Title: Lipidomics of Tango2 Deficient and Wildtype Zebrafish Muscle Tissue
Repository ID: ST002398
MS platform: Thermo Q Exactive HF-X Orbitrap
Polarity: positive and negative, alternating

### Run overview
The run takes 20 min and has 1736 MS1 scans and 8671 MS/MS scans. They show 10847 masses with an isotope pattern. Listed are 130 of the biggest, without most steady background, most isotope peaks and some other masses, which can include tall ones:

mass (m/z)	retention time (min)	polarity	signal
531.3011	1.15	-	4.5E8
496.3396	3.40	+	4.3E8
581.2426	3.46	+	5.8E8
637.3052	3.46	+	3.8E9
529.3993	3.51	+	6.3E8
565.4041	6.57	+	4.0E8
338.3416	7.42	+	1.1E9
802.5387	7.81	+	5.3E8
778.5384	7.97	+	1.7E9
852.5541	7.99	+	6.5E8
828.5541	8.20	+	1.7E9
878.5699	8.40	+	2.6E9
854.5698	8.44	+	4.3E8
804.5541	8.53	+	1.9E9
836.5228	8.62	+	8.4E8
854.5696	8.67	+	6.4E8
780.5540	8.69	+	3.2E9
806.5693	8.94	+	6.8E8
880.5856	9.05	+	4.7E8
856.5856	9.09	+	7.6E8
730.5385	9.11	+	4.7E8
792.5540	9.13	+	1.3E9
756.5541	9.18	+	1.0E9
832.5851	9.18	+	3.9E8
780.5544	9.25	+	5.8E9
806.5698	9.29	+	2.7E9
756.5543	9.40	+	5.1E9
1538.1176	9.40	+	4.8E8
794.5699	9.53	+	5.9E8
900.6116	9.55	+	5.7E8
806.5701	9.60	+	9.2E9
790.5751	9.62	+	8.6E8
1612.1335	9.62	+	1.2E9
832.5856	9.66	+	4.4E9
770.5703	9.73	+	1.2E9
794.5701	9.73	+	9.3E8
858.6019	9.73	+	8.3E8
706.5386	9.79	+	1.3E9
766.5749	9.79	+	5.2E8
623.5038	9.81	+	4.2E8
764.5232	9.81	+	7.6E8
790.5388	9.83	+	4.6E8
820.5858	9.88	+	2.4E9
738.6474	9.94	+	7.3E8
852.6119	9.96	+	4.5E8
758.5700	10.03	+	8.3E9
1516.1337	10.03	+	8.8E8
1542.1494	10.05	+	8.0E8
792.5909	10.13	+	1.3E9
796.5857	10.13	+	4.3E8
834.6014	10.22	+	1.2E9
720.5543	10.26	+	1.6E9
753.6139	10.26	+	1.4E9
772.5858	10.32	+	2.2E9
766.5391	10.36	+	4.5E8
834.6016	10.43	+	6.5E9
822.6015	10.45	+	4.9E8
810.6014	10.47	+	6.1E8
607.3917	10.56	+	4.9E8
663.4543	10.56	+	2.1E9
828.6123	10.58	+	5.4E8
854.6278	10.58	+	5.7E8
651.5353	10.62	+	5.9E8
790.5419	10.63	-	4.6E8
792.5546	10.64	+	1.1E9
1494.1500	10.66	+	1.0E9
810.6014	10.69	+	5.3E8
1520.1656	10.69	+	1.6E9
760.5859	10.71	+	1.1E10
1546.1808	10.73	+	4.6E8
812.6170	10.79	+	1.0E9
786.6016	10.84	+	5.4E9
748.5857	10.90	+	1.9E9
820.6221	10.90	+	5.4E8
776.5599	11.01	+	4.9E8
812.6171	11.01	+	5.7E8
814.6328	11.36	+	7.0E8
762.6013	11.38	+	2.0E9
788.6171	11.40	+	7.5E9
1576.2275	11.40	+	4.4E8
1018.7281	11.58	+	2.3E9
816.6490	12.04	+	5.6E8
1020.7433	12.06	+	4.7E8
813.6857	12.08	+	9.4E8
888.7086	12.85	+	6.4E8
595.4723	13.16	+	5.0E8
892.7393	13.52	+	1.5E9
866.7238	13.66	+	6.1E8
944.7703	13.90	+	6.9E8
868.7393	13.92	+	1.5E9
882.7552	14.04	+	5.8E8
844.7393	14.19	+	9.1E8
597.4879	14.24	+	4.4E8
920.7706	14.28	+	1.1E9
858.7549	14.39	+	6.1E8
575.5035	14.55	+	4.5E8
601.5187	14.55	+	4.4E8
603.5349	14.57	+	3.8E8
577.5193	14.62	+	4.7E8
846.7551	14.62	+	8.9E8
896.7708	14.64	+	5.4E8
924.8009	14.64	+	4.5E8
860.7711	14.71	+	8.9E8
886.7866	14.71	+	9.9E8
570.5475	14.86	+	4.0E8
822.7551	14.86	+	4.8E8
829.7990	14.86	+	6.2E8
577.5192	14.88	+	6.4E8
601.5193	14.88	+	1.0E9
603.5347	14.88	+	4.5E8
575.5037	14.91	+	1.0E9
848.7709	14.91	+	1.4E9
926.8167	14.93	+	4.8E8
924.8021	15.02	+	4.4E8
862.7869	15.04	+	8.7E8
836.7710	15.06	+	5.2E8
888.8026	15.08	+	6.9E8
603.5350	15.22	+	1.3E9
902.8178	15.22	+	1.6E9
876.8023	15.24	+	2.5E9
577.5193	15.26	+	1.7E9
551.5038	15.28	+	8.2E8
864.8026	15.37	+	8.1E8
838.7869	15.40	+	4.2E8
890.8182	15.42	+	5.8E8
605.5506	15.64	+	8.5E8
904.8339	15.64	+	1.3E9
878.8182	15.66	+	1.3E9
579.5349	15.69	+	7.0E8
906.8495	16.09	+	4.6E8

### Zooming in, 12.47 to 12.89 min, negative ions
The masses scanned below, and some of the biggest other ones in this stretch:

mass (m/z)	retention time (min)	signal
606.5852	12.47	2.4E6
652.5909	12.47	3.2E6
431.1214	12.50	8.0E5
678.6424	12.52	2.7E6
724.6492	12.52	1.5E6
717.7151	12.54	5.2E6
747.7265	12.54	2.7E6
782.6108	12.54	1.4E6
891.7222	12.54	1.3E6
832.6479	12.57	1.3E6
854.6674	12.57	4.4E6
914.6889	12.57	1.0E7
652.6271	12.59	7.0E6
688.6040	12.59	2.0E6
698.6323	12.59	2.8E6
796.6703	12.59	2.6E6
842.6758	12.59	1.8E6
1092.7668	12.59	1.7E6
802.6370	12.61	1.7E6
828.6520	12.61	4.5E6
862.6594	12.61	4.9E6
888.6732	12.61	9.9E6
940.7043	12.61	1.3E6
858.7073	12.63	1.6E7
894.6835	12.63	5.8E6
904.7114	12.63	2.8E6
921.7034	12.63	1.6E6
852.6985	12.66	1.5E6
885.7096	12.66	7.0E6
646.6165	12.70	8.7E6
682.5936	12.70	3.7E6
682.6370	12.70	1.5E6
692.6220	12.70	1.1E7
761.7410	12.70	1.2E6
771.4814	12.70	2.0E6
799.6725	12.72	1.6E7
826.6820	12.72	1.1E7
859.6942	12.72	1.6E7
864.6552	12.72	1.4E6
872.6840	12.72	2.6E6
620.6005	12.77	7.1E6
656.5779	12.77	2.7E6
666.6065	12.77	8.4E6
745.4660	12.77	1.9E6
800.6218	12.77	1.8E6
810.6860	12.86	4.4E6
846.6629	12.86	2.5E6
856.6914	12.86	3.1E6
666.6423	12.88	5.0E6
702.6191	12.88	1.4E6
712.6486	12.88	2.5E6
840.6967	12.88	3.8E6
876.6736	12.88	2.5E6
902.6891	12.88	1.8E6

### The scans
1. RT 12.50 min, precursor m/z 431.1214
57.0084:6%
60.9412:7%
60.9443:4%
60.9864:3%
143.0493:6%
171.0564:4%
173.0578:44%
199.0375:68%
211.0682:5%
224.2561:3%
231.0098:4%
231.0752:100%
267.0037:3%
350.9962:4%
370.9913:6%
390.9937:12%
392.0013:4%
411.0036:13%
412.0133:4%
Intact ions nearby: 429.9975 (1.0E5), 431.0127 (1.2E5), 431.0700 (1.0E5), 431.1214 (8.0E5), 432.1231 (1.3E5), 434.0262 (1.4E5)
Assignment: By mass alone: 173.0578 C6H9N2O4-. Candidate ion formulas, none certain: C19H19N4O8- 0.41.

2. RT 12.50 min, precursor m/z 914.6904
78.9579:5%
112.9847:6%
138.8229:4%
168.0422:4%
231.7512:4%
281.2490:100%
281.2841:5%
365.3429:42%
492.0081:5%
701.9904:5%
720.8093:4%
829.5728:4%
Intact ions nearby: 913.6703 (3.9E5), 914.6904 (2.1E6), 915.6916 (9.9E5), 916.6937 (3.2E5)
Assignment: Best ion formula, uncertain: C51H97NO10P-. Another ion of the same compound would help confirm this.
Annotated peaks: 365.3429 C24H45O2- | 281.2490 C18H33O2-

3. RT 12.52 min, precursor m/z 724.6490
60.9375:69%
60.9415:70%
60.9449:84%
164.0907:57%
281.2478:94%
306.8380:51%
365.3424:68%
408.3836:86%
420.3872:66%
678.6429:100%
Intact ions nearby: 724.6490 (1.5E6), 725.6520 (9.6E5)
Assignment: Best ion formula, uncertain: C44H86NO6-.

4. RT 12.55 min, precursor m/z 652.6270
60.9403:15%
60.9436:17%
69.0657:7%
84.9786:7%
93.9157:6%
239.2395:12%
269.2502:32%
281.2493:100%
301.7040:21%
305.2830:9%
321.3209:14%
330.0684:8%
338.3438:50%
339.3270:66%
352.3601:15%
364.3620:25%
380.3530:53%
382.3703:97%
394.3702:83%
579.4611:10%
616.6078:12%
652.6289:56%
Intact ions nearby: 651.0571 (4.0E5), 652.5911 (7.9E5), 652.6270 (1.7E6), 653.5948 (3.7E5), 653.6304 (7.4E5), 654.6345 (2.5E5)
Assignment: Likely the lipid Cer 41:0;O3 (C41H83NO4, [M-H]-). Another ion of the same compound would help confirm this.
Annotated peaks: 652.6289 C41H82NO4- precursor | 616.6078 C41H78NO2- (2 H2O lost) | 394.3702 C25H48NO2- | 382.3703 C24H48NO2- | 352.3601 C23H46NO- | 339.3270 C22H43O2- | 338.3438 C22H44NO- | 281.2493 C18H33O2- | 269.2502 C17H33O2- | 239.2395 C16H31O-

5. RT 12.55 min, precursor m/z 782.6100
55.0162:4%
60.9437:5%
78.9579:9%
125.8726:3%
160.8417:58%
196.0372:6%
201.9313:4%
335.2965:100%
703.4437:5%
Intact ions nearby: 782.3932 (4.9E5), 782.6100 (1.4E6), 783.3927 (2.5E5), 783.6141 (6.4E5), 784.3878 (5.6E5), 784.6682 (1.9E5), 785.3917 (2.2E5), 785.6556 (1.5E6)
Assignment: C45H85NO7P-; most likely C45H86NO7P as [M-H]-. No structure assigned. Class: Glycerophospholipids. A better scan would help confirm this.
Annotated peaks: 335.2965 C22H39O2-

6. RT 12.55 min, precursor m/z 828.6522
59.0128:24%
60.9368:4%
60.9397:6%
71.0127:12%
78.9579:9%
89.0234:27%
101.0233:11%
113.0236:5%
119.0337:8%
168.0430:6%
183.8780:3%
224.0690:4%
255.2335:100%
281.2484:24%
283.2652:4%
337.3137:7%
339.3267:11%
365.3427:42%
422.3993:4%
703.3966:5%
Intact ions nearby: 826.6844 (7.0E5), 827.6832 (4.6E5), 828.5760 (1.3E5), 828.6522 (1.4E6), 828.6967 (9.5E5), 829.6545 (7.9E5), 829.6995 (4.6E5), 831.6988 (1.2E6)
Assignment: Likely the lipid PE 42:1 (C47H92NO8P, [M-H]-). A better scan would help confirm this.
Annotated peaks: 365.3427 C24H45O2- | 339.3267 C22H43O2- | 337.3137 C22H41O2- | 283.2652 C18H35O2- | 255.2335 C16H31O2- | 168.0430 C4H11NO4P-

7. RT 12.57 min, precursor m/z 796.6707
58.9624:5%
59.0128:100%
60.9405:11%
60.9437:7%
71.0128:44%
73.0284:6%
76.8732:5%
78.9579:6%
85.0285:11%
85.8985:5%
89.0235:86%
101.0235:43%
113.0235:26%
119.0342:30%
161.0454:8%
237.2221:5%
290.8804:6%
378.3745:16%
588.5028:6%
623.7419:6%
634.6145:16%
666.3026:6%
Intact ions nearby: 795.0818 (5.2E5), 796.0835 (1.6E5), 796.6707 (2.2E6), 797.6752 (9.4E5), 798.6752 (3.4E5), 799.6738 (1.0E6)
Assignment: Best ion formula, uncertain: C47H90NO8-. Another ion of the same compound would help confirm this.

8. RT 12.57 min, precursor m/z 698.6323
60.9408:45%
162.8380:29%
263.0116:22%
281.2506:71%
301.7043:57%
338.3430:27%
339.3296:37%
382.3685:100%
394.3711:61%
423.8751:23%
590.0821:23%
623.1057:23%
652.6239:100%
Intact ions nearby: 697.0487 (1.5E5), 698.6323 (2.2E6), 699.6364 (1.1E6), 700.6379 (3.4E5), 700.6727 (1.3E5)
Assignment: Comes out with scan 4, and together they fit one molecule, C41H83NO4, as [M-H]- there and [M+HCOO]- here. That would make the ion C42H84NO6-.

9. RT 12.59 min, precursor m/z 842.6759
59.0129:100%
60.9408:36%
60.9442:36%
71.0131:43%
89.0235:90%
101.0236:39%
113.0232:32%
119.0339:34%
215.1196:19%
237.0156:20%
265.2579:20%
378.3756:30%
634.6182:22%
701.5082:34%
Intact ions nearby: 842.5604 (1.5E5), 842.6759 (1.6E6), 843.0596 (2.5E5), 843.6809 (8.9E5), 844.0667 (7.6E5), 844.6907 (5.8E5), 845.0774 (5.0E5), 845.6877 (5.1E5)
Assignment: Comes out with scan 7, and together they fit one molecule, C47H91NO8, as [M-H]- there and [M+HCOO]- here. So this ion is probably C48H92NO10-.

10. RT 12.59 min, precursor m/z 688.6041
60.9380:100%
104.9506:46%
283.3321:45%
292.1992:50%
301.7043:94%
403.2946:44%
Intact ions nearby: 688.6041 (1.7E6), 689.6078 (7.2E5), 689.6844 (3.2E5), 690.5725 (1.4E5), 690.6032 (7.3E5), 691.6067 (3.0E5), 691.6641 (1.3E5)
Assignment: Appears at about the same time as scan 4, and together they fit one molecule, C41H83NO4, as [M-H]- there and [M+Cl]- here. So this ion is probably C41H83ClNO4-.

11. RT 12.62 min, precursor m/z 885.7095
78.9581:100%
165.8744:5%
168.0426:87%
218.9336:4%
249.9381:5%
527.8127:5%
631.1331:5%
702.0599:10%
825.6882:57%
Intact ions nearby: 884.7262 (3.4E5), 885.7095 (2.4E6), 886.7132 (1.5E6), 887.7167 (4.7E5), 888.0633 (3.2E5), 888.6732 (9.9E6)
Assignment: Fragments are those of a sphingomyelin. Mass fits SM 44:2;O2, C49H97N2O6P, as [M+HCOO]-.
Annotated peaks: 825.6882 C48H94N2O6P- (C2H4O2 lost) | 168.0426 C8H8O4-•

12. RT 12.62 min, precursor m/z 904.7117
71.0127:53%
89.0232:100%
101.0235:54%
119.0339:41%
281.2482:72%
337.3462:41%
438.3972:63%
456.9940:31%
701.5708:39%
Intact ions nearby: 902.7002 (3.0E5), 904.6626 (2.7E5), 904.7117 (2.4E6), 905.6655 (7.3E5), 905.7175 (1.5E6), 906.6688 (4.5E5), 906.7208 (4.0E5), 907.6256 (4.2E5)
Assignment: Best ion formula, uncertain: C50H98NO12-. A better scan would help confirm this.

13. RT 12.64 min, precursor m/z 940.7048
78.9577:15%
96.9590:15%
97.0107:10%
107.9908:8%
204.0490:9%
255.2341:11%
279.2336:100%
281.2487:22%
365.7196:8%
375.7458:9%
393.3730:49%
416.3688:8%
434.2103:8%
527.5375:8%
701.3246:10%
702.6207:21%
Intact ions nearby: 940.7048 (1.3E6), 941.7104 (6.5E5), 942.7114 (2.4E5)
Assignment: C53H99NO10P-; most likely C52H98NO8P as [M+HCOO]-. No structure assigned. A better scan would help confirm this.
Annotated peaks: 702.6207 C41H85NO5P- | 434.2103 C23H33NO5P- | 281.2487 C18H33O2- | 279.2336 C18H31O2- | 255.2341 C16H31O2-

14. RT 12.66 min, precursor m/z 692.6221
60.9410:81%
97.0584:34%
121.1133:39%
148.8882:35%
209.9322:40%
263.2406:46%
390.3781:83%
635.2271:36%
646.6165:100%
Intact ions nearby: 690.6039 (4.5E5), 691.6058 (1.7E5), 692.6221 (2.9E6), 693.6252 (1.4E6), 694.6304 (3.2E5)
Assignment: Best ion formula, uncertain: C43H82NO5-. Much of the strong signal is not assigned to this ion.

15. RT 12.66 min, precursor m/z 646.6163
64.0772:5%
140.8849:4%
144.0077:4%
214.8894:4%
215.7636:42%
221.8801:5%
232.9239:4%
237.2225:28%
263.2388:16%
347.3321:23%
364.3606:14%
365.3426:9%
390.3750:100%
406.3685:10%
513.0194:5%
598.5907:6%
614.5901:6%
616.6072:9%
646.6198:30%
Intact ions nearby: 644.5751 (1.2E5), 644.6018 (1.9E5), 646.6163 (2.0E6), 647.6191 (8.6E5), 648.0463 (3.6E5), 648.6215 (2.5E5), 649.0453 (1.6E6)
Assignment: Comes out with scan 14, and the two masses fit one molecule, C42H81NO3, as [M+HCOO]- there and [M-H]- here. The ion is then C42H80NO3-.
Annotated peaks: 646.6198 C42H80NO3- precursor | 616.6072 C41H78NO2- (CH2O lost) | 614.5901 C41H76NO2- (CH4O lost) | 390.3750 C26H48NO- | 365.3426 C24H45O2- | 364.3606 C24H46NO- | 347.3321 C24H43O- | 263.2388 C18H31O- | 237.2225 C16H29O-

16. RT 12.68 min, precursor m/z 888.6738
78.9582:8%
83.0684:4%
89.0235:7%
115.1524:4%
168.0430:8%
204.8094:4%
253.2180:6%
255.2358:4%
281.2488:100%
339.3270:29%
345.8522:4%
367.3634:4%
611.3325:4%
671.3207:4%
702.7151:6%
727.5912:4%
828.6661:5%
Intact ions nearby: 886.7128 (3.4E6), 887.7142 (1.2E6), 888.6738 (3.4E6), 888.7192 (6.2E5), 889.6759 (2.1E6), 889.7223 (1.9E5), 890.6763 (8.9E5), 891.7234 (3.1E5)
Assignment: Tentatively the lipid PE 42:1 (C47H92NO8P, [M+CH3COO]-). Another ion of the same compound would help confirm this.
Annotated peaks: 702.7151 C47H92NO2- (C2H3O8P lost) | 339.3270 C22H43O2- | 281.2488 C18H33O2- | 253.2180 C16H29O2- | 168.0430 C4H11NO4P-

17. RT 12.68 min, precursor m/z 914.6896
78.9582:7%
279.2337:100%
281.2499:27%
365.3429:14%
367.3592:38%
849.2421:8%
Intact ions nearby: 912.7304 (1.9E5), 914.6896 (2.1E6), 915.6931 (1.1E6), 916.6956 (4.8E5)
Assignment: C51H97NO10P-; most likely C50H96NO8P as [M+HCOO]-. No structure assigned. A better scan would help confirm this.
Annotated peaks: 367.3592 C24H47O2- | 365.3429 C24H45O2- | 281.2499 C18H33O2- | 279.2337 C18H31O2-

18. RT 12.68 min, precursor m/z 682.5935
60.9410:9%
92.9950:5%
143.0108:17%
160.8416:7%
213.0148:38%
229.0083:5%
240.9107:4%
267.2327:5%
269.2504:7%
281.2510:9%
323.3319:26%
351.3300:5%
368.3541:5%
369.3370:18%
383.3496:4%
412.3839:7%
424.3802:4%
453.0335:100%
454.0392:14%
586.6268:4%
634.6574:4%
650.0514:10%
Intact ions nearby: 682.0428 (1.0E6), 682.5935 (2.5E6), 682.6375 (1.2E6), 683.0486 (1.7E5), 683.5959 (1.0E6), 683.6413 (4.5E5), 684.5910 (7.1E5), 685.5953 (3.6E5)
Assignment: Appears at about the same time as scan 14, and the two masses fit one molecule, C42H81NO3, as [M+HCOO]- there and [M+Cl]- here. So this ion is probably C42H81ClNO3-.

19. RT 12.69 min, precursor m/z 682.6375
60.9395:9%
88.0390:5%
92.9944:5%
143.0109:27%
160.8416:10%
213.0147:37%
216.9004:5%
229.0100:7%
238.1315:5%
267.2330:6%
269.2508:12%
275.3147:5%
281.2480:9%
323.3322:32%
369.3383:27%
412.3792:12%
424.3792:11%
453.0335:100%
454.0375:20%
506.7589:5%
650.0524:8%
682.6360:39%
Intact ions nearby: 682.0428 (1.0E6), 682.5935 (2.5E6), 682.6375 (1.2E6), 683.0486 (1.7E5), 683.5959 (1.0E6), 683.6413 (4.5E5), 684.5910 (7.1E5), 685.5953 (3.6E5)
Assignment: Composition C42H84NO5-; not identified further. A better scan would help confirm this. The spectrum may be mixed.

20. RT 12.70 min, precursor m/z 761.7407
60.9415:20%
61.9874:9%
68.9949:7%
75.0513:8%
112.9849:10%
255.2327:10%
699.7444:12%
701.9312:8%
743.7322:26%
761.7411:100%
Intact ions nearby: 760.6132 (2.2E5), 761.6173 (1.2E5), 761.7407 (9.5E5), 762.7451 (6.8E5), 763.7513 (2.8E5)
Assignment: Best ion formula, uncertain: C50H97O4-.

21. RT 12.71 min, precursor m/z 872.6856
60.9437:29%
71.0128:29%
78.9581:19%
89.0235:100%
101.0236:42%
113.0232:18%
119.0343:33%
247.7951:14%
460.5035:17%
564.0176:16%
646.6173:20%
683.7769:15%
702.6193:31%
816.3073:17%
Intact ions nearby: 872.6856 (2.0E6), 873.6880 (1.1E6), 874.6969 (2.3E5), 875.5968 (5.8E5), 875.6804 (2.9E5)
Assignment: Best ion formula, uncertain: C49H94NO11-.

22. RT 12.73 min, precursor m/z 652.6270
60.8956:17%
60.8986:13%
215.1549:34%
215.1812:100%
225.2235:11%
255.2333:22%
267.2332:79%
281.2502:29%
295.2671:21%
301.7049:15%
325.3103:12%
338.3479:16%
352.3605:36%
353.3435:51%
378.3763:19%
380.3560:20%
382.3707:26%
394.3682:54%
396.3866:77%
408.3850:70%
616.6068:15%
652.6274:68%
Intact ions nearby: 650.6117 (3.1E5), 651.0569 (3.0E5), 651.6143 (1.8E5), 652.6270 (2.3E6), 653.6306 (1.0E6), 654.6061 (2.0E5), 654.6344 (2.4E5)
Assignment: C41H82NO4-; most likely C41H83NO4 as [M-H]-. No structure assigned.
Annotated peaks: 652.6274 C41H82NO4- precursor | 616.6068 C41H78NO2- (2 H2O lost) | 408.3850 C26H50NO2- | 396.3866 C25H50NO2- | 382.3707 C24H48NO2- | 380.3560 C24H46NO2- | 378.3763 C25H48NO- | 353.3435 C23H45O2- | 352.3605 C23H46NO- | 281.2502 C18H33O2- | 267.2332 C17H31O2- | 255.2333 C16H31O2- | 225.2235 C15H29O- | 215.1812 C16H23-

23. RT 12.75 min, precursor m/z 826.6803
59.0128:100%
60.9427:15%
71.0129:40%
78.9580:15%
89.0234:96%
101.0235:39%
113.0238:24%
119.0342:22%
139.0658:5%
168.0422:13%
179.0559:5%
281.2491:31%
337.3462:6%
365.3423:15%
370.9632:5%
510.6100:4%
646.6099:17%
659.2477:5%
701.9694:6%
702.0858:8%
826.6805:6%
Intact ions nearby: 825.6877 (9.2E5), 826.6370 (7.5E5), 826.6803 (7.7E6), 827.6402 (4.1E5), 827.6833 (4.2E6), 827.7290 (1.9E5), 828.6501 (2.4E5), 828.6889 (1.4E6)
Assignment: Best ion formula, uncertain: C48H92NO9-. Another ion of the same compound would help confirm this.

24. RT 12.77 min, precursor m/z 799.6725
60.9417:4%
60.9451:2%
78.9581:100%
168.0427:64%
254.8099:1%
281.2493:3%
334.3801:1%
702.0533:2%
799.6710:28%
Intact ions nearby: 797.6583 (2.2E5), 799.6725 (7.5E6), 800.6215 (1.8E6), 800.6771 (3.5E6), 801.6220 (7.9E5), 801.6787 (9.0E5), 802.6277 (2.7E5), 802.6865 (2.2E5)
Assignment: Best ion formula, uncertain: C46H92N2O6P-. Another ion of the same compound would help confirm this.

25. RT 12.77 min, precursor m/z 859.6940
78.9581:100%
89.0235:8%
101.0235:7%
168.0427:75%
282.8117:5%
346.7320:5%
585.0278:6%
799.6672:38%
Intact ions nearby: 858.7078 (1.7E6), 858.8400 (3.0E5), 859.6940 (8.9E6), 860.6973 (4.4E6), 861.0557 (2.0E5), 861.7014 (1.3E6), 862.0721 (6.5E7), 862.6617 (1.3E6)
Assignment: sphingomyelin; SM 42:1;O2; C47H95N2O6P; [M+HCOO]-.
Annotated peaks: 168.0427 C8H8O4-•

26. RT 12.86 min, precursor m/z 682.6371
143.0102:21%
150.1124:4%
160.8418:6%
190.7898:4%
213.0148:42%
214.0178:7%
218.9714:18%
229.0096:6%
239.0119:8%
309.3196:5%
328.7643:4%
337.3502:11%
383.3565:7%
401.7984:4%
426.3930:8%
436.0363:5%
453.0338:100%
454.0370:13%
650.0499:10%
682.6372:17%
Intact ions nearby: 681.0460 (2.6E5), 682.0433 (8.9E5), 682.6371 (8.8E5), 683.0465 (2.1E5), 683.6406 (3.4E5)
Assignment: Composition C42H84NO5-; not identified further. A better scan would help confirm this. Much of the strong signal is not assigned to this ion. The spectrum may be mixed.

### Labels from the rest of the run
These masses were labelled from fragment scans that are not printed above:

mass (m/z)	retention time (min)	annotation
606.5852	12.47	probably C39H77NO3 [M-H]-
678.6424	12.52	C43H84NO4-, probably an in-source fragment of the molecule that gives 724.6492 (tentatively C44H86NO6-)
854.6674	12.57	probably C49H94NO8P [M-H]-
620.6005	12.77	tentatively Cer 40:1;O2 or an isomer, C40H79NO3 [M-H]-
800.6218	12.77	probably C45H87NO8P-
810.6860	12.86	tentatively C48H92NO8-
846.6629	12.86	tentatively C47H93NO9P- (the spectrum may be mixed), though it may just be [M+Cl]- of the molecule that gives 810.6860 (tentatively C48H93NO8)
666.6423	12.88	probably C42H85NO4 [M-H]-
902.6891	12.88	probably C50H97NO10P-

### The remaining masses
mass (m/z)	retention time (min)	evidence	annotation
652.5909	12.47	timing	probably [M+HCOO]- of the molecule that gives 606.5852 (C39H77NO3)
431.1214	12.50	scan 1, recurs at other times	unknown (perhaps background, or a peak's tail)
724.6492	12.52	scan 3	tentatively C44H86NO6-
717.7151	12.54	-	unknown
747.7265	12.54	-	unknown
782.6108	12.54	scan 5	probably C45H86NO7P [M-H]-
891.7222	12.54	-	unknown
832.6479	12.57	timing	probably [M+Cl]- of the molecule that gives 842.6758 (C47H91NO8)
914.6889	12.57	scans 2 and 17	probably C50H96NO8P [M+HCOO]-
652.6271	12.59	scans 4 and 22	likely Cer 41:0;O3, C41H83NO4 [M-H]-
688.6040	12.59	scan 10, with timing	probably [M+Cl]- of the molecule that gives 652.6271 (likely Cer 41:0;O3)
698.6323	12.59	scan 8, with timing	probably [M+HCOO]- of the molecule that gives 652.6271 (likely Cer 41:0;O3)
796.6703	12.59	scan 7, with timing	probably [M-H]- of the molecule that gives 842.6758 (C47H91NO8)
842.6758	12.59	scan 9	probably C48H92NO10-, which with 796.6703 and 832.6479 fits [M+HCOO]- of C47H91NO8
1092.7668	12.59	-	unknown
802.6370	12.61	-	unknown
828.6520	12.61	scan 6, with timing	probably [M-H]- of the molecule that gives 888.6732 (tentatively PE 42:1)
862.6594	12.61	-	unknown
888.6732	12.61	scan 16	tentatively PE 42:1, C47H92NO8P [M+CH3COO]-
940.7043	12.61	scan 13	probably C52H98NO8P [M+HCOO]-
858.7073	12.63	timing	probably [M-H]- of the molecule that gives 904.7114 (tentatively C49H97NO10)
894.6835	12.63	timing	probably [M+Cl]- of the molecule that gives 904.7114 (tentatively C49H97NO10)
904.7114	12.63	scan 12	tentatively C50H98NO12-, which with 858.7073, 894.6835 and 921.7034 fits [M+HCOO]- of C49H97NO10
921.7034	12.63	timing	probably [M+NO3]- of the molecule that gives 904.7114 (tentatively C49H97NO10)
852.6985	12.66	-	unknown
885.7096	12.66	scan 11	SM 44:2;O2, C49H97N2O6P [M+HCOO]-
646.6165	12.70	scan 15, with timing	probably [M-H]- of the molecule that gives 692.6220 (tentatively C42H81NO3)
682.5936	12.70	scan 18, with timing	probably [M+Cl]- of the molecule that gives 692.6220 (tentatively C42H81NO3)
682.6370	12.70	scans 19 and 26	probably C42H84NO5- (the spectrum may be mixed)
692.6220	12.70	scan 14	tentatively C43H82NO5- (the spectrum may be mixed), which with 646.6165 and 682.5936 fits [M+HCOO]- of C42H81NO3
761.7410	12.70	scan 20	tentatively C50H97O4-
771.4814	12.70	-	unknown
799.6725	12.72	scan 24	tentatively C46H92N2O6P-
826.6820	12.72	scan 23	tentatively C48H92NO9-
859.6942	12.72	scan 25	SM 42:1;O2, C47H95N2O6P [M+HCOO]-
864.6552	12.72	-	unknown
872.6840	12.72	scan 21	tentatively C49H94NO11-
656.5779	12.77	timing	probably [M+Cl]- of the molecule that gives 620.6005 (tentatively Cer 40:1;O2 or an isomer)
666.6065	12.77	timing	probably [M+HCOO]- of the molecule that gives 620.6005 (tentatively Cer 40:1;O2 or an isomer)
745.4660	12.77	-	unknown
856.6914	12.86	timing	probably [M+HCOO]- of the molecule that gives 810.6860 (tentatively C48H93NO8)
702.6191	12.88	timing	probably [M+Cl]- of the molecule that gives 666.6423 (C42H85NO4)
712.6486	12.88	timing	probably [M+HCOO]- of the molecule that gives 666.6423 (C42H85NO4)
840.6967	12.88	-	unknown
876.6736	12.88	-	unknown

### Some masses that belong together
- At 12.47 min, 2 masses probably come from one molecule, C39H77NO3: 606.5852 [M-H]- and 652.5909 [M+HCOO]-.
- At 12.59 min, 3 masses probably come from one molecule, likely Cer 41:0;O3 (C41H83NO4): 652.6271 [M-H]-, 698.6323 [M+HCOO]- and 688.6040 [M+Cl]-.
- At 12.59 min, 3 masses probably come from one molecule, C47H91NO8: 842.6758 [M+HCOO]-, 796.6703 [M-H]- and 832.6479 [M+Cl]-.
- At 12.61 min, 2 masses probably come from one molecule, tentatively PE 42:1 (C47H92NO8P): 888.6732 [M+CH3COO]- and 828.6520 [M-H]-.
- At 12.63 min, 4 masses probably come from one molecule, C49H97NO10: 904.7114 [M+HCOO]-, 858.7073 [M-H]-, 894.6835 [M+Cl]- and 921.7034 [M+NO3]-.
- At 12.70 min, 3 masses probably come from one molecule, C42H81NO3: 692.6220 [M+HCOO]-, 646.6165 [M-H]- and 682.5936 [M+Cl]-.
- At 12.77 min, 3 masses probably come from one molecule, tentatively Cer 40:1;O2 or an isomer (C40H79NO3): 620.6005 [M-H]-, 666.6065 [M+HCOO]- and 656.5779 [M+Cl]-.
- At 12.86 min, 2 masses probably come from one molecule, C48H93NO8: 810.6860 [M-H]- and 856.6914 [M+HCOO]-.
- At 12.88 min, 3 masses probably come from one molecule, C42H85NO4: 666.6423 [M-H]-, 712.6486 [M+HCOO]- and 702.6191 [M+Cl]-.